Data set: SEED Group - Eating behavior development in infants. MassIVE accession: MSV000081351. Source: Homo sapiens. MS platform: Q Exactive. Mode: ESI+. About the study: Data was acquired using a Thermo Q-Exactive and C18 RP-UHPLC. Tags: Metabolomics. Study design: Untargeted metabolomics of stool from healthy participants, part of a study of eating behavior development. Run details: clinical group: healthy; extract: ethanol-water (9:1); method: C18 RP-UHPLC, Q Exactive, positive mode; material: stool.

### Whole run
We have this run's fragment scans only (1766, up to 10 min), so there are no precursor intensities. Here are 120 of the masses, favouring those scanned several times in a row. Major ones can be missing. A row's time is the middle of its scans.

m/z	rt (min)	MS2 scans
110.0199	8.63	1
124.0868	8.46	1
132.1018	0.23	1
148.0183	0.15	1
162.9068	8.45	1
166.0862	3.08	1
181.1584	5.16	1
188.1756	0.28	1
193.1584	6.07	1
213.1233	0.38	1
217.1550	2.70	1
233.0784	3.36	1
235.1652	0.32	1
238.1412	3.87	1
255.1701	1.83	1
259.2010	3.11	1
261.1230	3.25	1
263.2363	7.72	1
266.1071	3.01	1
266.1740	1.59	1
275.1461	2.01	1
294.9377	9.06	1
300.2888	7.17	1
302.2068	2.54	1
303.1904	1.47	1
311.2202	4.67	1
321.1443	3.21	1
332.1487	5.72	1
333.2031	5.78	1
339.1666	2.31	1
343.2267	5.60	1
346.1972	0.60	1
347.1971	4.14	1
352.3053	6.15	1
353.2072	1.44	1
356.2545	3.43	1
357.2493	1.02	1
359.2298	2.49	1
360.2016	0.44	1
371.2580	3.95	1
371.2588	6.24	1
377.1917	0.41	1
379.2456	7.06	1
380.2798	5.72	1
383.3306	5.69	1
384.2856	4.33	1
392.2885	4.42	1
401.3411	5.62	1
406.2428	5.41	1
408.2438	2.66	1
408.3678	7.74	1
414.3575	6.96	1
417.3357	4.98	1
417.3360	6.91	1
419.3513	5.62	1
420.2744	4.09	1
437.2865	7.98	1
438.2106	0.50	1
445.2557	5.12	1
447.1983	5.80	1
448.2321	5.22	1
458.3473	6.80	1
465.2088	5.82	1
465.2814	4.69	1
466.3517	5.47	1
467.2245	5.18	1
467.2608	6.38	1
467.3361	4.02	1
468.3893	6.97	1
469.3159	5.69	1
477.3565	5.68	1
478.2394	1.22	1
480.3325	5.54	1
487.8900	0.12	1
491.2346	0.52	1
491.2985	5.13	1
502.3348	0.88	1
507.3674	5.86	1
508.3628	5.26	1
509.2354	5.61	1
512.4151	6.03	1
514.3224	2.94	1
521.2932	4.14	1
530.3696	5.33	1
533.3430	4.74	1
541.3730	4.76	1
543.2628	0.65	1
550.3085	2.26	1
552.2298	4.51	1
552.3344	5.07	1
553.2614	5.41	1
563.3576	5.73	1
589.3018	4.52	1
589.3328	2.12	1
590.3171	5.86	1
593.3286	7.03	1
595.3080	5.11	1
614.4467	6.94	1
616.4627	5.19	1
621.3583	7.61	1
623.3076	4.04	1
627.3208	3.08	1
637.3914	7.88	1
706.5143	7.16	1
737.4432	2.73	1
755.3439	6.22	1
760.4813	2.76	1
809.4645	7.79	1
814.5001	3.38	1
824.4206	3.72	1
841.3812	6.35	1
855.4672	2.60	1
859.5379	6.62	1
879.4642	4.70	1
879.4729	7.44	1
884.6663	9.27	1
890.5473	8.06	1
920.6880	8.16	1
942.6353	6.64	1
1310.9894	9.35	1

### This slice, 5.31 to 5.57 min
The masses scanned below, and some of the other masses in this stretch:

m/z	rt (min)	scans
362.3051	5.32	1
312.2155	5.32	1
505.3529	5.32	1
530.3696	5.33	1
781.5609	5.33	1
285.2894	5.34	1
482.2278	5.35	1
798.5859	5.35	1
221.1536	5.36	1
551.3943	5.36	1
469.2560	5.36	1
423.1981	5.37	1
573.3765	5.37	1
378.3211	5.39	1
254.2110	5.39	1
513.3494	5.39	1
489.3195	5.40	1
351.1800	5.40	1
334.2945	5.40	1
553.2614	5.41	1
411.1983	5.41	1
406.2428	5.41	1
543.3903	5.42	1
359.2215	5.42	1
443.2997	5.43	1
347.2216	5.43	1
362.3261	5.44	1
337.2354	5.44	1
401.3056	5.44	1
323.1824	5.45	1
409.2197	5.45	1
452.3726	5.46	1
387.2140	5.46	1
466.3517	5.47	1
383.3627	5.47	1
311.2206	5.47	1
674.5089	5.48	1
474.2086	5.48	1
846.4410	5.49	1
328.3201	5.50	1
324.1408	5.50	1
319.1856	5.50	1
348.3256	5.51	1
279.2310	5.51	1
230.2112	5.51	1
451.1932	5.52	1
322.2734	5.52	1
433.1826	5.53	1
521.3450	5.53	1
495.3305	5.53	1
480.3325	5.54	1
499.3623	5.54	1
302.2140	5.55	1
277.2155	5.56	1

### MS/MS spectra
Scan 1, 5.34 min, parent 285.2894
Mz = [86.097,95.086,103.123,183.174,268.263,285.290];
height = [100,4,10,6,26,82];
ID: The ion is C17H37N2O+.
Peaks:
285.290 C17H37N2O+ precursor
268.263 C17H34NO+ (loss of NH3)
183.174 C12H23O+
103.123 C5H15N2+
95.086 C7H11+
86.097 C5H12N+

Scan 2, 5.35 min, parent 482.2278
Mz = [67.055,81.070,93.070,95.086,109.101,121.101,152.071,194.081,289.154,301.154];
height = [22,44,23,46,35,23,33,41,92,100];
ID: Ion C26H32N3O6+, likely [M+H]+ of C26H31N3O6; structure open. A better scan would help confirm this.
Peaks:
301.154 C17H21N2O3+
289.154 C16H21N2O3+
194.081 C10H12NO3+
152.071 C8H10NO2+
121.101 C9H13+
109.101 C8H13+
95.086 C7H11+
93.070 C7H9+
81.070 C6H9+
67.055 C5H7+

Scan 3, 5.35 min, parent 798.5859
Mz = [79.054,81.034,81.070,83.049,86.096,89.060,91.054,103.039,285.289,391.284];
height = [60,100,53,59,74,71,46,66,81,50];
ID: The ion is C48H80NO8+. Another ion of the same compound would help confirm this.
Peaks:
391.284 C24H39O4+
103.039 C4H7O3+
91.054 C7H7+
86.096 C5H12N+
83.049 C5H7O+
81.070 C6H9+
81.034 C5H5O+
79.054 C6H7+

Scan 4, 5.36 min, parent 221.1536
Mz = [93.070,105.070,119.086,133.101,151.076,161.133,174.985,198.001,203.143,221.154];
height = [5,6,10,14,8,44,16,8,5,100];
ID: The ion is C14H21O2+.
Peaks:
221.154 C14H21O2+ precursor
203.143 C14H19O+ (loss of H2O)
161.133 C12H17+ (loss of C2H4O2)
151.076 C9H11O2+ (loss of C5H10)
133.101 C10H13+ (loss of C4H8O2)
119.086 C9H11+
105.070 C8H9+
93.070 C7H9+

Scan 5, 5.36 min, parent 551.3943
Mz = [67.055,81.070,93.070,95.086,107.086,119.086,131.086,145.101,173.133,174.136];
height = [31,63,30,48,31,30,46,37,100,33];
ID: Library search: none. Formula: undetermined. Low-mass fragments fit 173.133 C13H17+, 145.101 C11H13+, 131.086 C10H11+, 119.086 C9H11+, 107.086 C8H11+, 95.086 C7H11+, 93.070 C7H9+, 81.070 C6H9+, 67.055 C5H7+.

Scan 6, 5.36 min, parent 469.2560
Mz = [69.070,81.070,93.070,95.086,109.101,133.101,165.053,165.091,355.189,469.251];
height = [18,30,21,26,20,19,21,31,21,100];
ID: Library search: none. Formula: undetermined. Low-mass fragments fit 133.101 C10H13+, 109.101 C8H13+, 95.086 C7H11+, 93.070 C7H9+, 81.070 C6H9+, 69.070 C5H9+.

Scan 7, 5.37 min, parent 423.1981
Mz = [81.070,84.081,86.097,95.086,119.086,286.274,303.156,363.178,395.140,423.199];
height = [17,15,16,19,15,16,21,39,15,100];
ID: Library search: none. Tentative formulas, best first: C17H31N2O10+ 0.13. Losses from the precursor: C2H4O2 to 363.178. Low-mass fragments fit 119.086 C9H11+, 95.086 C7H11+, 86.097 C5H12N+, 84.081 C5H10N+, 81.070 C6H9+.

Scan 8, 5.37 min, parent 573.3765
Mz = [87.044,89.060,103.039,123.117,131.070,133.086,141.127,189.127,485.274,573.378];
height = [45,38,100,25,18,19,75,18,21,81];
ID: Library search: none. Formula: undetermined. Low-mass fragments fit 141.127 C9H17O+, 133.086 C6H13O3+, 131.070 C6H11O3+, 123.117 C9H15+, 103.039 C4H7O3+, 89.060 C4H9O2+, 87.044 C4H7O2+.

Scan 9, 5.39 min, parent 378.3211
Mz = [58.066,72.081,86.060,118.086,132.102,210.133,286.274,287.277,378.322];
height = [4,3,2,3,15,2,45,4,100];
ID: The ion is C20H44NO5+.
Peaks:
378.322 C20H44NO5+ precursor
286.274 C17H36NO2+ (loss of C3H8O3)
210.133 C8H20NO5+
132.102 C6H14NO2+
118.086 C5H12NO2+
86.060 C4H8NO+
72.081 C4H10N+
58.066 C3H8N+

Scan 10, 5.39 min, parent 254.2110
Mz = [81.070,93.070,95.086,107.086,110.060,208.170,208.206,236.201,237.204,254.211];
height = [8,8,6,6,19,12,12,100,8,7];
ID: The ion is C15H28NO2+.
Peaks:
254.211 C15H28NO2+ precursor
236.201 C15H26NO+ (loss of H2O)
208.206 C14H26N+ (loss of CH2O2)
208.170 C13H22NO+ (loss of C2H6O)
110.060 C6H8NO+
107.086 C8H11+
95.086 C7H11+
93.070 C7H9+
81.070 C6H9+

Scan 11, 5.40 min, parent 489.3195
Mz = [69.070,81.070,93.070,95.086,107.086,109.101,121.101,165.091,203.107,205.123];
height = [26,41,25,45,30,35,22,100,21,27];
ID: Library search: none. Formula: undetermined. Low-mass fragments fit 121.101 C9H13+, 109.101 C8H13+, 107.086 C8H11+, 95.086 C7H11+, 93.070 C7H9+, 81.070 C6H9+, 69.070 C5H9+.

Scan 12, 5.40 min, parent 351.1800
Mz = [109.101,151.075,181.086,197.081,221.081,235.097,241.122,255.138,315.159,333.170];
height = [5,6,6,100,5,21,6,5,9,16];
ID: The ion is C19H27O6+.
Peaks:
333.170 C19H25O5+ (loss of H2O)
315.159 C19H23O4+ (loss of 2 H2O)
255.138 C17H19O2+
241.122 C16H17O2+
235.097 C13H15O4+
221.081 C12H13O4+
197.081 C10H13O4+
181.086 C10H13O3+
151.075 C9H11O2+
109.101 C8H13+

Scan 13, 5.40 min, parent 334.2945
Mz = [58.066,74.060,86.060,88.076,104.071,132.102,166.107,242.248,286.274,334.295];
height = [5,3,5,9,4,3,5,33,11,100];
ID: The ion is C18H40NO4+.
Peaks:
334.295 C18H40NO4+ precursor
286.274 C17H36NO2+ (loss of CH4O2)
242.248 C15H32NO+ (loss of C3H8O3)
166.107 C6H16NO4+
132.102 C6H14NO2+
104.071 C4H10NO2+
88.076 C4H10NO+
86.060 C4H8NO+
74.060 C3H8NO+
58.066 C3H8N+

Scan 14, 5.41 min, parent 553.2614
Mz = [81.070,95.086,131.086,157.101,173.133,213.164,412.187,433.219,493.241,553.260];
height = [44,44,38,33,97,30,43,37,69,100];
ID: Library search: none. Formula: undetermined. Losses from the precursor: C2H4O2 to 493.241. Low-mass fragments fit 173.133 C13H17+, 157.101 C12H13+, 131.086 C10H11+, 95.086 C7H11+, 81.070 C6H9+.

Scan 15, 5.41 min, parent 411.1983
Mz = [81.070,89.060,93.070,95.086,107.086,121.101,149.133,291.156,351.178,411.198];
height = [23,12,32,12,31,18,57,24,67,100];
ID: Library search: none. Formula: undetermined. Losses from the precursor: C2H4O2 to 351.178. Low-mass fragments fit 149.133 C11H17+, 121.101 C9H13+, 107.086 C8H11+, 95.086 C7H11+, 93.070 C7H9+, 89.060 C4H9O2+, 81.070 C6H9+.

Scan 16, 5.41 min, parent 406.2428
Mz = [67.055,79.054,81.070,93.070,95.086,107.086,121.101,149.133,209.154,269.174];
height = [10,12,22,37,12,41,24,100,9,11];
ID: Ion C19H36NO8+, likely [M+NH4]+ of C19H32O8; structure open.
Peaks:
269.174 C15H25O4+
209.154 C13H21O2+
149.133 C11H17+
121.101 C9H13+
107.086 C8H11+
95.086 C7H11+
93.070 C7H9+
81.070 C6H9+
79.054 C6H7+
67.055 C5H7+

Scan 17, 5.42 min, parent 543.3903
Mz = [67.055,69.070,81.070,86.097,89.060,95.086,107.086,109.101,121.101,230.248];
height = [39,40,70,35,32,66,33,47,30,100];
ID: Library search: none. Formula: undetermined. Low-mass fragments fit 121.101 C9H13+, 109.101 C8H13+, 107.086 C8H11+, 95.086 C7H11+, 89.060 C4H9O2+, 86.097 C5H12N+, 81.070 C6H9+, 69.070 C5H9+, 67.055 C5H7+.

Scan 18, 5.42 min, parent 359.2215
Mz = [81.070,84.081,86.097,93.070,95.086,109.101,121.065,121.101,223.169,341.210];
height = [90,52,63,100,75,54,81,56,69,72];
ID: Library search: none. Formula: undetermined. Losses from the precursor: H2O to 341.210. Low-mass fragments fit 121.101 C9H13+, 121.065 C8H9O+, 109.101 C8H13+, 95.086 C7H11+, 93.070 C7H9+, 86.097 C5H12N+, 84.081 C5H10N+, 81.070 C6H9+.

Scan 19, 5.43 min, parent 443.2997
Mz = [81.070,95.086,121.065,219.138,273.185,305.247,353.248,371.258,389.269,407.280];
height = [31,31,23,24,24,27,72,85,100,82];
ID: Ion formula probably C24H43O7+. A better scan would help confirm this.
Peaks:
407.280 C24H39O5+ (loss of 2 H2O)
389.269 C24H37O4+ (loss of 3 H2O)
371.258 C24H35O3+
353.248 C24H33O2+
305.247 C20H33O2+
219.138 C14H19O2+
121.065 C8H9O+
95.086 C7H11+
81.070 C6H9+
Possible structures for C24H42O7 [M+H]+ (probability):
Ascorbyl stearate, CCCCCCCCCCCCCCCCCC(=O)OCC(O)C1OC(=O)C(O)=C1O, p=0.19
something else, p=0.81

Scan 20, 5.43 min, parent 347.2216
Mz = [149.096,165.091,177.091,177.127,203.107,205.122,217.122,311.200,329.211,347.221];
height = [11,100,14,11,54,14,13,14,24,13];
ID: The ion is C21H31O4+.
Peaks:
347.221 C21H31O4+ precursor
329.211 C21H29O3+ (loss of H2O)
311.200 C21H27O2+ (loss of 2 H2O)
217.122 C14H17O2+
205.122 C13H17O2+
203.107 C13H15O2+
177.127 C12H17O+
177.091 C11H13O2+
165.091 C10H13O2+
149.096 C10H13O+

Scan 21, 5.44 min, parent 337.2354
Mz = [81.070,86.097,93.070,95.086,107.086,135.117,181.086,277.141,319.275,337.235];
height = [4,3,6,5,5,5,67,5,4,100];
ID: Ion formula probably C18H34NaO4+. A better scan would help confirm this.

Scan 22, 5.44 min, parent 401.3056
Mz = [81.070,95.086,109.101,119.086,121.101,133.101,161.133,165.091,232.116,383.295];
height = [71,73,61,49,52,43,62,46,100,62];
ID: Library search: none. Formula: undetermined. Losses from the precursor: H2O to 383.295. Low-mass fragments fit 161.133 C12H17+, 133.101 C10H13+, 121.101 C9H13+, 119.086 C9H11+, 109.101 C8H13+, 95.086 C7H11+, 81.070 C6H9+.

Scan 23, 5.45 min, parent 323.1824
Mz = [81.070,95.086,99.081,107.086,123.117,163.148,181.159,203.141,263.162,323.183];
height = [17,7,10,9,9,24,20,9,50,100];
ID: Ion C16H28NaO5+, likely [M+Na]+ of C16H28O5; structure open.
Peaks:
323.183 C16H28NaO5+ precursor
263.162 C14H24NaO3+ (loss of C2H4O2)
203.141 C12H20NaO+
181.159 C12H21O+
163.148 C12H19+
123.117 C9H15+
107.086 C8H11+
99.081 C6H11O+
95.086 C7H11+
81.070 C6H9+

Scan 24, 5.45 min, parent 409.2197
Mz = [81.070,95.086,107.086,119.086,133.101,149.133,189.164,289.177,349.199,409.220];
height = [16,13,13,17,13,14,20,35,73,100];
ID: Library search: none. Formula: undetermined. Losses from the precursor: C2H4O2 to 349.199. Low-mass fragments fit 149.133 C11H17+, 133.101 C10H13+, 119.086 C9H11+, 107.086 C8H11+, 95.086 C7H11+, 81.070 C6H9+.

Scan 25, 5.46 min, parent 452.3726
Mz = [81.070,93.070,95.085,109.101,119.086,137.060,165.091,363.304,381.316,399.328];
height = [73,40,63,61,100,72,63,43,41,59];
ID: Ion formula probably C27H50NO4+.
Peaks:
399.328 C27H43O2+ (loss of 2 H2O + NH3)
381.316 C27H41O+
363.304 C27H39+
165.091 C10H13O2+
137.060 C8H9O2+
119.086 C9H11+
109.101 C8H13+
95.085 C7H11+
93.070 C7H9+
81.070 C6H9+

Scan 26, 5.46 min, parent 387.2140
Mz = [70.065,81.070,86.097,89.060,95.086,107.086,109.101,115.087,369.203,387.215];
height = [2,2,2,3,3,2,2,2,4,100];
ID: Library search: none. Tentative formulas, best first: C18H31N2O7+ 0.19. Losses from the precursor: H2O to 369.203. Low-mass fragments fit 115.087 C5H11N2O+, 109.101 C8H13+, 107.086 C8H11+, 95.086 C7H11+, 89.060 C4H9O2+, 86.097 C5H12N+, 81.070 C6H9+, 70.065 C4H8N+.

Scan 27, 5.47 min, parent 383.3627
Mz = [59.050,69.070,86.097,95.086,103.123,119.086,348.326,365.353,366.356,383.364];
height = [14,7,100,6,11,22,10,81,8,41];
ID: Ion C23H47N2O2+, likely [M+H]+ of C23H46N2O2; structure open. Class: Fatty Acyls.
Peaks:
383.364 C23H47N2O2+ precursor
365.353 C23H45N2O+ (loss of H2O)
348.326 C23H42NO+ (loss of H2O + NH3)
119.086 C9H11+
103.123 C5H15N2+
95.086 C7H11+
86.097 C5H12N+
69.070 C5H9+
59.050 C3H7O+

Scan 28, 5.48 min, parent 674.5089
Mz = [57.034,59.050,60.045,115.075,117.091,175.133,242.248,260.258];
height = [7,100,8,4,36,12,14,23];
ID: The ion is C33H72NO12+. Class: Organooxygen compounds.
Peaks:
260.258 C15H34NO2+
242.248 C15H32NO+
175.133 C9H19O3+
117.091 C6H13O2+
115.075 C6H11O2+
59.050 C3H7O+
57.034 C3H5O+

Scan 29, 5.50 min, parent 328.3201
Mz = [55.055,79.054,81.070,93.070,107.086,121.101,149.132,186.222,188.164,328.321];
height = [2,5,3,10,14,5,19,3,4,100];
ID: Ion formula probably C20H42NO2+.
Peaks:
328.321 C20H42NO2+ precursor
188.164 C10H22NO2+
186.222 C12H28N+
149.132 C11H17+
121.101 C9H13+
107.086 C8H11+
93.070 C7H9+
81.070 C6H9+
79.054 C6H7+
55.055 C4H7+

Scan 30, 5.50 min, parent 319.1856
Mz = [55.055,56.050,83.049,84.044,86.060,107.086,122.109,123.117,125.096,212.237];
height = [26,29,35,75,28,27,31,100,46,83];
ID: Ion C14H27N2O6+, likely [M+NH4]+ of C14H23NO6; structure open. Another ion of the same compound would help confirm this.
Peaks:
125.096 C8H13O+
123.117 C9H15+
107.086 C8H11+
86.060 C4H8NO+
84.044 C4H6NO+
83.049 C5H7O+
56.050 C3H6N+
55.055 C4H7+

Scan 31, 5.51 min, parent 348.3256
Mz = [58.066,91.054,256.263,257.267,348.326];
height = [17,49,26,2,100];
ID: The ion is C23H42NO+.
Peaks:
348.326 C23H42NO+ precursor
256.263 C16H34NO+ (loss of C7H8)
91.054 C7H7+
58.066 C3H8N+

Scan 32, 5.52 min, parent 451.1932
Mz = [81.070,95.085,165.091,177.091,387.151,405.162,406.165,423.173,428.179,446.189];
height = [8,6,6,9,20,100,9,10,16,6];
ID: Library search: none. Formula: undetermined. Low-mass fragments fit 95.085 C7H11+, 81.070 C6H9+.

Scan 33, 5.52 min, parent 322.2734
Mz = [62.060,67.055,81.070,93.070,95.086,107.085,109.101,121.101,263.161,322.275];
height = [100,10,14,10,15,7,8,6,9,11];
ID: Tentatively the lipid NAE 18:3 (C20H35NO2, [M+H]+).
Peaks:
322.275 C20H36NO2+ precursor
121.101 C9H13+
109.101 C8H13+
107.085 C8H11+
95.086 C7H11+
93.070 C7H9+
81.070 C6H9+
67.055 C5H7+
62.060 C2H8NO+

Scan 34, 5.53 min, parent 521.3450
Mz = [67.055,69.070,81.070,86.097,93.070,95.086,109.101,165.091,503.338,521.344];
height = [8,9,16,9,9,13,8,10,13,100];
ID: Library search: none. Formula: undetermined. Low-mass fragments fit 109.101 C8H13+, 95.086 C7H11+, 93.070 C7H9+, 86.097 C5H12N+, 81.070 C6H9+, 69.070 C5H9+, 67.055 C5H7+.

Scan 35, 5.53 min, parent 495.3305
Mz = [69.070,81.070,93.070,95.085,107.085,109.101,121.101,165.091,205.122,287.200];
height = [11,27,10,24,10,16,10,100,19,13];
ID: The ion is C28H47O7+.
Peaks:
287.200 C19H27O2+
205.122 C13H17O2+
165.091 C10H13O2+
121.101 C9H13+
109.101 C8H13+
107.085 C8H11+
95.085 C7H11+
93.070 C7H9+
81.070 C6H9+
69.070 C5H9+

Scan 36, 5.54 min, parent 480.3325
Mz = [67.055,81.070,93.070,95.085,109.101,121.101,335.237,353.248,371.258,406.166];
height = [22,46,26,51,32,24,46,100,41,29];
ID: Ion formula probably C27H46NO6+. Another ion of the same compound would help confirm this.
Peaks:
371.258 C24H35O3+
353.248 C24H33O2+
335.237 C24H31O+
121.101 C9H13+
109.101 C8H13+
95.085 C7H11+
93.070 C7H9+
81.070 C6H9+
67.055 C5H7+

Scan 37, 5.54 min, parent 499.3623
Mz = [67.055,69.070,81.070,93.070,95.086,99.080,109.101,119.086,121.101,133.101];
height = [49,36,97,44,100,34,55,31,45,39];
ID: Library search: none. Formula: undetermined. Low-mass fragments fit 133.101 C10H13+, 121.101 C9H13+, 119.086 C9H11+, 109.101 C8H13+, 99.080 C6H11O+, 95.086 C7H11+, 93.070 C7H9+, 81.070 C6H9+, 69.070 C5H9+, 67.055 C5H7+.

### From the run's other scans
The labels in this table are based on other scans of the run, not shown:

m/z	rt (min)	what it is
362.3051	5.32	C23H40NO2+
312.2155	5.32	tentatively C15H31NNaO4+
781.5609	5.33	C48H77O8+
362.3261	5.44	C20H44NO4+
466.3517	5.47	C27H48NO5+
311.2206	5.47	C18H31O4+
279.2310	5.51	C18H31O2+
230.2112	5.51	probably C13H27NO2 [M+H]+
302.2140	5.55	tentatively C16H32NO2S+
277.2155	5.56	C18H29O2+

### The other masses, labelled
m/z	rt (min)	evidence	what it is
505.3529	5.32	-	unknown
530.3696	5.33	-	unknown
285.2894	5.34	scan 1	C17H37N2O+
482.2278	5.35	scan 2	probably C26H31N3O6 [M+H]+
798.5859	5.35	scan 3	probably C48H80NO8+
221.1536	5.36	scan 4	C14H21O2+
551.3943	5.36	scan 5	unknown
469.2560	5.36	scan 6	unknown
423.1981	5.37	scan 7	unknown
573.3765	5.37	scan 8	unknown
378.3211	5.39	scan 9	C20H44NO5+
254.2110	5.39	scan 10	C15H28NO2+
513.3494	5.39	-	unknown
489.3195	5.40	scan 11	unknown
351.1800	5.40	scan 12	C19H27O6+
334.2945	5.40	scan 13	C18H40NO4+
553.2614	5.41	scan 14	unknown
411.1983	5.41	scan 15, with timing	probably [M+Na]+ of the molecule that gives 406.2428 (C19H32O8)
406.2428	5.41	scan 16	probably C19H32O8 [M+NH4]+
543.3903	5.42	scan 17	unknown
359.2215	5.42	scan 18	unknown
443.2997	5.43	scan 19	tentatively C24H43O7+
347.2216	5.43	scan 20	C21H31O4+
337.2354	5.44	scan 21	tentatively C18H34NaO4+
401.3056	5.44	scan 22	unknown
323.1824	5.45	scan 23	probably C16H28O5 [M+Na]+
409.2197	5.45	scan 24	unknown
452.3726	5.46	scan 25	tentatively C27H50NO4+
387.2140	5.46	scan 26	unknown
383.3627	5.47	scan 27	probably C23H46N2O2 [M+H]+
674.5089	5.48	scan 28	C33H72NO12+
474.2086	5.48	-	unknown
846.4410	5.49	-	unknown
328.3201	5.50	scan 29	tentatively C20H42NO2+
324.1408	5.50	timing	probably [M+Na]+ of the molecule that gives 319.1856 (C14H23NO6)
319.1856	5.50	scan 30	probably C14H23NO6 [M+NH4]+
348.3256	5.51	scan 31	C23H42NO+
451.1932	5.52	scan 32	unknown
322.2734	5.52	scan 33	tentatively NAE 18:3, C20H35NO2 [M+H]+
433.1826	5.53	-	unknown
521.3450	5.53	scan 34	unknown
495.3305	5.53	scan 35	C28H47O7+
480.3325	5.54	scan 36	tentatively C27H46NO6+
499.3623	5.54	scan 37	unknown

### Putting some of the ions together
- At 5.41 min, 2 masses probably come from one molecule, C19H32O8: 406.2428 [M+NH4]+ and 411.1983 [M+Na]+.
- At 5.50 min, 2 masses probably come from one molecule, C14H23NO6: 319.1856 [M+NH4]+ and 324.1408 [M+Na]+.